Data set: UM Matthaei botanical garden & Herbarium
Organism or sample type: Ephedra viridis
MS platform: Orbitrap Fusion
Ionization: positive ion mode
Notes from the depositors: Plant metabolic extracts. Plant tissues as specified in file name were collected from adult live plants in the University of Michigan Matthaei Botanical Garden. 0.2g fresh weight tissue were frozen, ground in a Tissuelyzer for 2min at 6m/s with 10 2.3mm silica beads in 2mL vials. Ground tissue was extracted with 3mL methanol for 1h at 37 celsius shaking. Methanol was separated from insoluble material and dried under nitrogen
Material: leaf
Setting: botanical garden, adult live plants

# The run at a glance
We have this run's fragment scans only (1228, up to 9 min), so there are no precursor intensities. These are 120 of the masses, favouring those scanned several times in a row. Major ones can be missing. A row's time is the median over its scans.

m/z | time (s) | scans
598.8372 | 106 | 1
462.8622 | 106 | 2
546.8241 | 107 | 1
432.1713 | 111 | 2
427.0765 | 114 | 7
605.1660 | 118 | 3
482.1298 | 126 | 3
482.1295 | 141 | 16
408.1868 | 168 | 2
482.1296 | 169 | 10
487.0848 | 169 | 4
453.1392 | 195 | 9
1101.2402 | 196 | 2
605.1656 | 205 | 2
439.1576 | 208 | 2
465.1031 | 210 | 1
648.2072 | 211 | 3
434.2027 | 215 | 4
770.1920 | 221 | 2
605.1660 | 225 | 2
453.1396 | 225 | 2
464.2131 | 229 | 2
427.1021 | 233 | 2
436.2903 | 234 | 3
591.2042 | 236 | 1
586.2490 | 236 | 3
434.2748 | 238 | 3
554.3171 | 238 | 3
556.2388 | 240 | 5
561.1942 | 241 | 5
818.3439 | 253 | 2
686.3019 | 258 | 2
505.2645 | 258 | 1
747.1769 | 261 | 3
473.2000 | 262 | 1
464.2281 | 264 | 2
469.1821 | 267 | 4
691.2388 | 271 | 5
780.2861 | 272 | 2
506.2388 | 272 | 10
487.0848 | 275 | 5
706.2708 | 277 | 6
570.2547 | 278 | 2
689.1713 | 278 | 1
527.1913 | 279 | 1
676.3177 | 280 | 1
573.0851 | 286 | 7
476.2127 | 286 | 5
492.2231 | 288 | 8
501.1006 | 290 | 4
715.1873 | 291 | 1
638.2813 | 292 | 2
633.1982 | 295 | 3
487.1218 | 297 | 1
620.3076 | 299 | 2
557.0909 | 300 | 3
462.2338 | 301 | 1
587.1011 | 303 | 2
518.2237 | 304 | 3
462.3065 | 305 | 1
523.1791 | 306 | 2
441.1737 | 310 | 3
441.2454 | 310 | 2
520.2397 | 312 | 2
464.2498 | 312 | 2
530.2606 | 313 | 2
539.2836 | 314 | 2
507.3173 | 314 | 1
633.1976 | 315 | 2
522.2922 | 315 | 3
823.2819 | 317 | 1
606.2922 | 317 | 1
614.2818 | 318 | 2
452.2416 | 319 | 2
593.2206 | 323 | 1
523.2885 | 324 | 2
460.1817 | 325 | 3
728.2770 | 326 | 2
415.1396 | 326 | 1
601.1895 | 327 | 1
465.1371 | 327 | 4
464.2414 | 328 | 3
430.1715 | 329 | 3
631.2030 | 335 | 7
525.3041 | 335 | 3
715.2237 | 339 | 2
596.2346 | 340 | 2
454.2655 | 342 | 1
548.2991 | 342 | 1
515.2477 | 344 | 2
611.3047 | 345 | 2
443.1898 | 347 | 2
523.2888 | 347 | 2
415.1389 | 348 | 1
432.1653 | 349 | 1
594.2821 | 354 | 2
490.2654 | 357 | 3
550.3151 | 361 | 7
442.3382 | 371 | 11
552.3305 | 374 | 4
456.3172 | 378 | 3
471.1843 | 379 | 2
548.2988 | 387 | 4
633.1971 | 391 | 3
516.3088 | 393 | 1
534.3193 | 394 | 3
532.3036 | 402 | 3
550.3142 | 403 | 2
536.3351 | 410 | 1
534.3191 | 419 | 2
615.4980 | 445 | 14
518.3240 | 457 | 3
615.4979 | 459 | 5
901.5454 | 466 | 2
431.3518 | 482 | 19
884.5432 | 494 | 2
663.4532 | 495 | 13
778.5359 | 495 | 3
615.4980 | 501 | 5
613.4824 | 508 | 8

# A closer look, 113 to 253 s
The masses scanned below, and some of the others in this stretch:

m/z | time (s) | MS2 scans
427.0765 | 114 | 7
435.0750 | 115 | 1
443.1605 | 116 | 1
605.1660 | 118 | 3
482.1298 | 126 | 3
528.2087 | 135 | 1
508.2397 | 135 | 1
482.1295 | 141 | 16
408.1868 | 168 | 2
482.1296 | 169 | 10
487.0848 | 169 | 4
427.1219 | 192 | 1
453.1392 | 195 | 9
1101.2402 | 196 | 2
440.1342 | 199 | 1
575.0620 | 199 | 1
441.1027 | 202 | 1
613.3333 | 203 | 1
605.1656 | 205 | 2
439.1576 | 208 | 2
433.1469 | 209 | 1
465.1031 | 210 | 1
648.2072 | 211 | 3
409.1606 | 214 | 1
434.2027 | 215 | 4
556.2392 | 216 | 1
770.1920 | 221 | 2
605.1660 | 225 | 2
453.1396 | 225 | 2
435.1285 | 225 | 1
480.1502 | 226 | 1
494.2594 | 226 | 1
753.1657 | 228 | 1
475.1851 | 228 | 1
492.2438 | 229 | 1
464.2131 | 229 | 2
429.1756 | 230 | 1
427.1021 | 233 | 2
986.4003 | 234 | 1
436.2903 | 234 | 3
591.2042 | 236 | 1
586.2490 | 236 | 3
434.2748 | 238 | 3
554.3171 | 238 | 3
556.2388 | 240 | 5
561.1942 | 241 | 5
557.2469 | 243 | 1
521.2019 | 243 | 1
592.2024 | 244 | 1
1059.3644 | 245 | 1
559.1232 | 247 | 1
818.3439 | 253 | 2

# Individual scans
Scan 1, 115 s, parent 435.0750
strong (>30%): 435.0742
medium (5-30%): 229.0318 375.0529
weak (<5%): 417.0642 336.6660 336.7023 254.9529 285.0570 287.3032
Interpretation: Ion formula probably C14H20NaO14+.
Annotated peaks: 229.0318 C7H10NaO7+; 285.0570 C10H14NaO8+; 375.0529 C12H16NaO12+ loss of C2H4O2; 417.0642 C14H18NaO13+ loss of H2O; 435.0742 precursor

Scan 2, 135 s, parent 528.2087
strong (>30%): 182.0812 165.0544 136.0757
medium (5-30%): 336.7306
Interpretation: Ion C24H34NO12+, likely [M+H]+ of C24H33NO12; structure open.
Annotated peaks: 136.0757 C8H10NO+; 165.0544 C9H9O3+; 182.0812 C9H12NO3+

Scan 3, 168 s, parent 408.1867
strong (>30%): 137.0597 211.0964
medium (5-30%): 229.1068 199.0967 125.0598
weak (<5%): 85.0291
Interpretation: Ion C17H30NO10+, likely [M+NH4]+ of C17H26O10; structure open.
Ranked candidates for C17H26O10 [M+NH4]+: COc1cc(CO)ccc1OC(CO)COC1OC(CO)C(O)C(O)C1O (in silico), p=9%; OCCc1ccc(OC(CO)CO)c(OC2OC(CO)C(O)C(O)C2O)c1, p=5%; none of these, p=86%
Annotated peaks: 85.0291 C4H5O2+; 125.0598 C7H9O2+; 137.0597 C8H9O2+; 199.0967 C10H15O4+; 211.0964 C11H15O4+; 229.1068 C11H17O5+

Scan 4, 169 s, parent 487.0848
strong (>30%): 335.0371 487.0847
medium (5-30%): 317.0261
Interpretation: The ion is C21H20NaO12+.
Annotated peaks: 317.0261 C13H10NaO8+; 335.0371 C13H12NaO9+; 487.0847 precursor

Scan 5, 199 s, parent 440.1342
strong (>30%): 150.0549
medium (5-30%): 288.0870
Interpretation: The ion is C23H22NO8+. A better scan would help confirm this.
Annotated peaks: 150.0549 C8H8NO2+; 288.0870 C15H14NO5+

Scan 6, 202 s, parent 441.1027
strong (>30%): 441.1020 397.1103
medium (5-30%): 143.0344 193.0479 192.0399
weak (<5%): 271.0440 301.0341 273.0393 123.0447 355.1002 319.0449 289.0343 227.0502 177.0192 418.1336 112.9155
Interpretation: Ion C17H22NaO12+, likely [M+Na]+ of C17H22O12; structure open.
Ranked candidates for C17H22O12 [M+Na]+: COc1cc(O)cc(OC)c1OC1OC(COC(=O)CC(=O)O)C(O)C(O)C1O (in silico), p=13%; COc1cc(OC2OC(COC(=O)CC(=O)O)C(O)C(O)C2O)cc(OC)c1O (in silico), p=11%; none of these, p=76%
Annotated peaks: 123.0447 C7H7O2+; 143.0344 C6H7O4+; 177.0192 C9H5O4+; 192.0399 C8H9NaO4+•; 193.0479 C8H10NaO4+; 273.0393 C14H9O6+; 289.0343 C14H9O7+; 301.0341 C15H9O7+; 319.0449 C15H11O8+; 355.1002 C14H20NaO9+ loss of C3H2O3; 397.1103 C16H22NaO10+ loss of CO2; 441.1020 precursor

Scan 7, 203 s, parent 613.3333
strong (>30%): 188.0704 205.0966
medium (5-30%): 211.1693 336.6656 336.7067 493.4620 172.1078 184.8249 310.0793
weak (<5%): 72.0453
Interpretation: Small ions: 172.1078 C7H14N3O2+. Tentative formulas, best first: C30H49N2O11+, score 0.08.

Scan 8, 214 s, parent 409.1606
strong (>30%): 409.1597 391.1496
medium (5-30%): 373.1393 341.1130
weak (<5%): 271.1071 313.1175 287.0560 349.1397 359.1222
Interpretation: Ion C19H25N2O8+, likely [M+H]+ of C19H24N2O8; structure open. A better scan would help confirm this.
Annotated peaks: 271.1071 C15H15N2O3+; 313.1175 C17H17N2O4+; 341.1130 C18H17N2O5+; 349.1397 C17H21N2O6+ loss of C2H4O2; 359.1222 C18H19N2O6+; 373.1393 C19H21N2O6+ loss of 2 H2O; 391.1496 C19H23N2O7+ loss of H2O; 409.1597 precursor

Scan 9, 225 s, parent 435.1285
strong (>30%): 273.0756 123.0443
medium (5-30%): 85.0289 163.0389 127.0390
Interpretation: The ion is C21H23O10+.
Annotated peaks: 85.0289 C4H5O2+; 123.0443 C7H7O2+; 127.0390 C6H7O3+; 163.0389 C9H7O3+; 273.0756 C15H13O5+

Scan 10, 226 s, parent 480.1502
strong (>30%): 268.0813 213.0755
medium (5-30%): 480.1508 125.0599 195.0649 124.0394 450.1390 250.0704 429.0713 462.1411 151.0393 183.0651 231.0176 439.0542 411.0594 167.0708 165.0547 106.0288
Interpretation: Ion formula probably C22H26NO11+.
Annotated peaks: 106.0288 C6H4NO+; 124.0394 C6H6NO2+; 125.0599 C7H9O2+; 151.0393 C8H7O3+; 165.0547 C9H9O3+; 167.0708 C9H11O3+; 183.0651 C9H11O4+; 195.0649 C10H11O4+; 213.0755 C10H13O5+; 250.0704 C12H12NO5+; 268.0813 C12H14NO6+; 450.1390 C21H24NO10+ loss of CH2O; 462.1411 C22H24NO10+ loss of H2O; 480.1508 precursor

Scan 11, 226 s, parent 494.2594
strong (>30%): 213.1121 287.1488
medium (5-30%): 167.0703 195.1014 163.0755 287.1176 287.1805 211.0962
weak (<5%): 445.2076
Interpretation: Ion C22H40NO11+, likely [M+NH4]+ of C22H36O11; structure open.
Annotated peaks: 163.0755 C10H11O2+; 167.0703 C9H11O3+; 195.1014 C11H15O3+; 211.0962 C11H15O4+; 213.1121 C11H17O4+; 287.1488 C14H23O6+; 445.2076 C21H33O10+

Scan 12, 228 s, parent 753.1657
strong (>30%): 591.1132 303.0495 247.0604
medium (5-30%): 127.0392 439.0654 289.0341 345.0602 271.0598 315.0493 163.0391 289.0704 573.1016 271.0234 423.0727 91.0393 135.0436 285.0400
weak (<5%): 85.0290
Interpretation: The ion is C36H33O18+.
Annotated peaks: 85.0290 C4H5O2+; 91.0393 C3H7O3+; 127.0392 C6H7O3+; 135.0436 C8H7O2+; 163.0391 C9H7O3+; 247.0604 C13H11O5+; 271.0598 C15H11O5+; 285.0400 C15H9O6+; 289.0341 C14H9O7+; 289.0704 C15H13O6+; 303.0495 C15H11O7+; 315.0493 C16H11O7+; 345.0602 C17H13O8+; 423.0727 C22H15O9+; 439.0654 C22H15O10+; 573.1016 C30H21O12+; 591.1132 C30H23O13+

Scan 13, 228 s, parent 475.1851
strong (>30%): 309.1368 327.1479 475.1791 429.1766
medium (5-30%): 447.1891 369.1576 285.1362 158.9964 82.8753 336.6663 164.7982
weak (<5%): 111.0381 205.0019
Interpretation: Precursor loses CO to 447.1891. Tentative formulas, best first: C20H32N2O9P+, score 0.14.

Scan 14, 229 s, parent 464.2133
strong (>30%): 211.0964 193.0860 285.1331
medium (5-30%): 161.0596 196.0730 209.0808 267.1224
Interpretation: [M+NH4]+ of C20H30O11; a weak lead is COc1cc(C=CCO)cc(OC)c1OC(CO)COC1OC(CO)C(O)C(O)C1O or something close to it.
Ranked candidates for C20H30O11 [M+NH4]+: COc1cc(C=CCO)cc(OC)c1OC(CO)COC1OC(CO)C(O)C(O)C1O, p=39%; none of these, p=61%
Annotated peaks: 161.0596 C10H9O2+; 193.0860 C11H13O3+; 196.0730 C10H12O4+•; 209.0808 C11H13O4+; 211.0964 C11H15O4+; 267.1224 C14H19O5+; 285.1331 C14H21O6+

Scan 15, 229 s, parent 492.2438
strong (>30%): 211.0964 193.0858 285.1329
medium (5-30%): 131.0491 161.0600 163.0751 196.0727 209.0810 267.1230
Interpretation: Ion formula probably C22H38NO11+. This ion alone may not settle the call.
Annotated peaks: 131.0491 C9H7O+; 161.0600 C10H9O2+; 163.0751 C10H11O2+; 193.0858 C11H13O3+; 196.0727 C10H12O4+•; 209.0810 C11H13O4+; 211.0964 C11H15O4+; 267.1230 C14H19O5+; 285.1329 C14H21O6+

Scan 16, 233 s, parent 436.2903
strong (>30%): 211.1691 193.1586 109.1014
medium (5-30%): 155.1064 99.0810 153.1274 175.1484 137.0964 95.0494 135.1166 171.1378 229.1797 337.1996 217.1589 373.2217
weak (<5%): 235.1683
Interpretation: Ion formula probably C21H42NO8+.
Annotated peaks: 95.0494 C6H7O+; 99.0810 C6H11O+; 109.1014 C8H13+; 135.1166 C10H15+; 137.0964 C9H13O+; 153.1274 C10H17O+; 155.1064 C9H15O2+; 171.1378 C10H19O2+; 175.1484 C13H19+; 193.1586 C13H21O+; 211.1691 C13H23O2+; 217.1589 C15H21O+; 229.1797 C13H25O3+; 235.1683 C15H23O2+; 337.1996 C19H29O5+; 373.2217 C19H33O7+

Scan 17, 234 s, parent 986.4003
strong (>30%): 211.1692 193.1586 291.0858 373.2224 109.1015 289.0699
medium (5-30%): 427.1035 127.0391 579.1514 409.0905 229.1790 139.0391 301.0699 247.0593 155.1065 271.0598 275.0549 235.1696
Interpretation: Small ions: 127.0391 C6H7O3+, 109.1015 C8H13+.

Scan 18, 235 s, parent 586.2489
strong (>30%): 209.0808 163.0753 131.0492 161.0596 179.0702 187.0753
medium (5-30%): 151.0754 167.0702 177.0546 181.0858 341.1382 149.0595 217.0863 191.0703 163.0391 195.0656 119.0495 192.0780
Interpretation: [M+NH4]+ of C27H36O13; a weak lead is COc1cc(C=CCO)ccc1OC(CO)C(OC1OC(CO)C(O)C(O)C1O)c1cc(OC)c(O)c(OC)c1 or something close to it.
Ranked candidates for C27H36O13 [M+NH4]+: COc1cc(C=CCO)ccc1OC(CO)C(OC1OC(CO)C(O)C(O)C1O)c1cc(OC)c(O)c(OC)c1, p=15%; COc1cc(C=CCO)ccc1OC(CO)C(O)c1cc(OC)c(OC2OC(CO)C(O)C(O)C2O)c(OC)c1, p=7%; Guaiacylglycerol beta-sinapyl ether 7-O-glucoside, COc1cc(C(OC2OC(CO)C(O)C(O)C2O)C(CO)Oc2c(OC)cc(C=CCO)cc2OC)ccc1O, p=4%; Citrusin B, COc1cc(C(O)C(CO)Oc2c(OC)cc(C=CCO)cc2OC)ccc1OC1OC(CO)C(O)C(O)C1O, p=3%; none of these, p=71%
Annotated peaks: 119.0495 C8H7O+; 131.0492 C9H7O+; 149.0595 C9H9O2+; 151.0754 C9H11O2+; 161.0596 C10H9O2+; 163.0391 C9H7O3+; 163.0753 C10H11O2+; 167.0702 C9H11O3+; 177.0546 C10H9O3+; 179.0702 C10H11O3+; 181.0858 C10H13O3+; 187.0753 C12H11O2+; 191.0703 C11H11O3+; 195.0656 C10H11O4+; 209.0808 C11H13O4+; 217.0863 C13H13O3+

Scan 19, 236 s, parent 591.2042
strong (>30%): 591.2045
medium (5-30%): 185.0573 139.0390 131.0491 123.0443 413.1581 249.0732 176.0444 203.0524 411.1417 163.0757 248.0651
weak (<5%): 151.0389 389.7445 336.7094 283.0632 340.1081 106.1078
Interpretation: Comes out with scan 18, and together they fit one molecule, C27H36O13, as [M+NH4]+ there and [M+Na]+ here. That would make the ion C27H36NaO13+.
Annotated peaks: 123.0443 C7H7O2+; 131.0491 C9H7O+; 139.0390 C7H7O3+; 151.0389 C8H7O3+; 163.0757 C10H11O2+; 176.0444 C8H9NaO3+•; 185.0573 C10H10NaO2+; 203.0524 C6H12NaO6+; 248.0651 C11H13NaO5+•; 249.0732 C11H14NaO5+; 283.0632 C7H16NaO10+; 411.1417 C21H24NaO7+; 591.2045 precursor

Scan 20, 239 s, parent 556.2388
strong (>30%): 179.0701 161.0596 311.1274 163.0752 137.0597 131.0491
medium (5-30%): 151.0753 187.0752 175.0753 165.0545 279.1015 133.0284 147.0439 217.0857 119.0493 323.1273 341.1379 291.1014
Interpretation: [M+NH4]+ of C26H34O12; a weak lead is COc1cc(C(OC2OC(CO)C(O)C(O)C2O)C(CO)Oc2ccc(C=CCO)cc2OC)ccc1O or something close to it.
Annotated peaks: 119.0493 C8H7O+; 131.0491 C9H7O+; 133.0284 C8H5O2+; 137.0597 C8H9O2+; 147.0439 C9H7O2+; 151.0753 C9H11O2+; 161.0596 C10H9O2+; 163.0752 C10H11O2+; 165.0545 C9H9O3+; 175.0753 C11H11O2+; 179.0701 C10H11O3+; 187.0752 C12H11O2+; 217.0857 C13H13O3+; 279.1015 C18H15O3+; 291.1014 C19H15O3+

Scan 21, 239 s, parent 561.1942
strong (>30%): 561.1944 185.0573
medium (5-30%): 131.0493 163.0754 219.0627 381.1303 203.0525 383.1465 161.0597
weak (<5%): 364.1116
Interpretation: Elutes with scan 20, and together they fit one molecule, C26H34O12, as [M+NH4]+ there and [M+Na]+ here. Without that clue: [M+Na]+ of C26H34O12; a weak lead is COc1cc(C(O)C(CO)Oc2ccc(C=CCOC3OC(CO)C(O)C(O)C3O)cc2OC)ccc1O or something close to it.
Ranked candidates for C26H34O12 [M+Na]+: COc1cc(C(O)C(CO)Oc2ccc(C=CCOC3OC(CO)C(O)C(O)C3O)cc2OC)ccc1O, p=14%; COc1cc(C(OC2OC(CO)C(O)C(O)C2O)C(CO)Oc2ccc(C=CCO)cc2OC)ccc1O, p=5%; none of these, p=81%
Annotated peaks: 131.0493 C9H7O+; 161.0597 C10H9O2+; 163.0754 C10H11O2+; 185.0573 C10H10NaO2+; 203.0525 C6H12NaO6+; 219.0627 C10H12NaO4+; 381.1303 C20H22NaO6+; 383.1465 C20H24NaO6+; 561.1944 precursor

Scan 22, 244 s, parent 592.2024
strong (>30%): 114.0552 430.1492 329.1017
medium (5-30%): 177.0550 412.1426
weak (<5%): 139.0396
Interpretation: Ion formula probably C28H34NO13+.
Annotated peaks: 114.0552 C5H8NO2+; 139.0396 C7H7O3+; 177.0550 C10H9O3+; 329.1017 C18H17O6+; 430.1492 C22H24NO8+

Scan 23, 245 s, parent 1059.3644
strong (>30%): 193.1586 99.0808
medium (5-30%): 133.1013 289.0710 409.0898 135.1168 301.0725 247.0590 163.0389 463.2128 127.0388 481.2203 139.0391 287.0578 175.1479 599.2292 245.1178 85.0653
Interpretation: Small ions: 135.1168 C10H15+, 133.1013 C10H13+, 99.0808 C6H11O+, 85.0653 C5H9O+.

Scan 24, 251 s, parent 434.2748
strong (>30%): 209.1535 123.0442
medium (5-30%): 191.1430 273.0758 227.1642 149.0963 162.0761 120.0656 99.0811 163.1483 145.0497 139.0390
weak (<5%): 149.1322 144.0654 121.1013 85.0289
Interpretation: Ion formula probably C21H40NO8+.
Annotated peaks: 85.0289 C4H5O2+; 99.0811 C6H11O+; 121.1013 C9H13+; 123.0442 C7H7O2+; 139.0390 C7H7O3+; 145.0497 C6H9O4+; 149.0963 C10H13O+; 149.1322 C11H17+; 162.0761 C6H12NO4+; 163.1483 C12H19+; 191.1430 C13H19O+; 209.1535 C13H21O2+; 227.1642 C13H23O3+

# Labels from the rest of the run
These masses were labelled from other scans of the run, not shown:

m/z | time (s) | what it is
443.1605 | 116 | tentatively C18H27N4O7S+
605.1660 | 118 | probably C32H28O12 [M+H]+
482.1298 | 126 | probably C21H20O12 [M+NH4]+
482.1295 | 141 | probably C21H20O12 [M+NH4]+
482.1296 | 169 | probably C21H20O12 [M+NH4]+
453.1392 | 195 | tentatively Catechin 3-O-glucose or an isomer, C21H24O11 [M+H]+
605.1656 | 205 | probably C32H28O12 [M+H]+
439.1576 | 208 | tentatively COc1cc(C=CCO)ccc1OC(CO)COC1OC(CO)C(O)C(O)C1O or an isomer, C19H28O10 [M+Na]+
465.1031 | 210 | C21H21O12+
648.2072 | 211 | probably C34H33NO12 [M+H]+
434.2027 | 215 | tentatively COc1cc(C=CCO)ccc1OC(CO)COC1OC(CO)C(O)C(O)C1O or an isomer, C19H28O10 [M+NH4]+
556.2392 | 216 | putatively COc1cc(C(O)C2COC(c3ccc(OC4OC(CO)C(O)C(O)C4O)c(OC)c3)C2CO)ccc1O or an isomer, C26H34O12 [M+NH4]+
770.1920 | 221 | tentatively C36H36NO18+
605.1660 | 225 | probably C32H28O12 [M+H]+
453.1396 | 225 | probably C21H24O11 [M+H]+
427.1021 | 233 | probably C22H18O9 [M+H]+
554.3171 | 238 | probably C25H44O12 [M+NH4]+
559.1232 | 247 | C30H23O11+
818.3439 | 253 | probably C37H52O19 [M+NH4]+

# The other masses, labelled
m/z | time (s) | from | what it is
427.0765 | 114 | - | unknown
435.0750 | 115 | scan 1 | tentatively C14H20NaO14+
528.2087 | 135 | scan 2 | probably C24H33NO12 [M+H]+
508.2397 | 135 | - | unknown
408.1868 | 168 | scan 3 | probably C17H26O10 [M+NH4]+
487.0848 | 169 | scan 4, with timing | probably [M+Na]+ of the molecule that gives 482.1296 (C21H20O12)
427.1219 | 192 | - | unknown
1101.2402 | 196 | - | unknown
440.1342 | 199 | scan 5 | probably C23H22NO8+
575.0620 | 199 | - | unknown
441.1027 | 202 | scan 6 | probably C17H22O12 [M+Na]+
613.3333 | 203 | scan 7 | unknown
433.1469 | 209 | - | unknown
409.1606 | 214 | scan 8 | probably C19H24N2O8 [M+H]+
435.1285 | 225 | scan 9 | C21H23O10+
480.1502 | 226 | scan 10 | tentatively C22H26NO11+
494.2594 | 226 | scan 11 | probably C22H36O11 [M+NH4]+
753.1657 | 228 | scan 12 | C36H33O18+
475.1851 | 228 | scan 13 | unknown
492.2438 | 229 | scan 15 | tentatively C22H38NO11+
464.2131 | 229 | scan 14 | tentatively COc1cc(C=CCO)cc(OC)c1OC(CO)COC1OC(CO)C(O)C(O)C1O or an isomer, C20H30O11 [M+NH4]+
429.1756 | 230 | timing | probably [M+H-H2O]+ of the molecule that gives 464.2131 (C20H30O11)
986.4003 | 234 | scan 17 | unknown
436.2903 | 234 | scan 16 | tentatively C21H42NO8+
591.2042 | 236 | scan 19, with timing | probably [M+Na]+ of the molecule that gives 586.2490 (C27H36O13)
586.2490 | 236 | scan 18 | tentatively COc1cc(C=CCO)ccc1OC(CO)C(OC1OC(CO)C(O)C(O)C1O)c1cc(OC)c(O)c(OC)c1 or an isomer, C27H36O13 [M+NH4]+
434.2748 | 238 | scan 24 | tentatively C21H40NO8+
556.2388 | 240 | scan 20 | tentatively COc1cc(C(OC2OC(CO)C(O)C(O)C2O)C(CO)Oc2ccc(C=CCO)cc2OC)ccc1O or an isomer, C26H34O12 [M+NH4]+
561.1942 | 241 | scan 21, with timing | tentatively COc1cc(C(O)C(CO)Oc2ccc(C=CCOC3OC(CO)C(O)C(O)C3O)cc2OC)ccc1O or an isomer, C26H34O12 [M+Na]+, though it may just be [M+Na]+ of the molecule that gives 556.2388 (C26H34O12)
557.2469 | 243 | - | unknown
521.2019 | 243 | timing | probably [M+H-H2O]+ of the molecule that gives 556.2388 (C26H34O12)
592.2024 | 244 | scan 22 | tentatively C28H34NO13+
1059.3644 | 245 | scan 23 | unknown

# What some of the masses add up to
- At 169 s, 2 masses probably come from one molecule, C21H20O12: 482.1296 [M+NH4]+ and 487.0848 [M+Na]+.
- At 229 s, 2 masses probably come from one molecule, tentatively COc1cc(C=CCO)cc(OC)c1OC(CO)COC1OC(CO)C(O)C(O)C1O or an isomer (C20H30O11): 464.2131 [M+NH4]+ and 429.1756 [M+H-H2O]+.
- At 236 s, 2 masses probably come from one molecule, tentatively COc1cc(C=CCO)ccc1OC(CO)C(OC1OC(CO)C(O)C(O)C1O)c1cc(OC)c(O)c(OC)c1 or an isomer (C27H36O13): 586.2490 [M+NH4]+ and 591.2042 [M+Na]+.
- At 240 s, 2 masses probably come from one molecule, tentatively COc1cc(C(OC2OC(CO)C(O)C(O)C2O)C(CO)Oc2ccc(C=CCO)cc2OC)ccc1O or an isomer (C26H34O12): 556.2388 [M+NH4]+ and 521.2019 [M+H-H2O]+.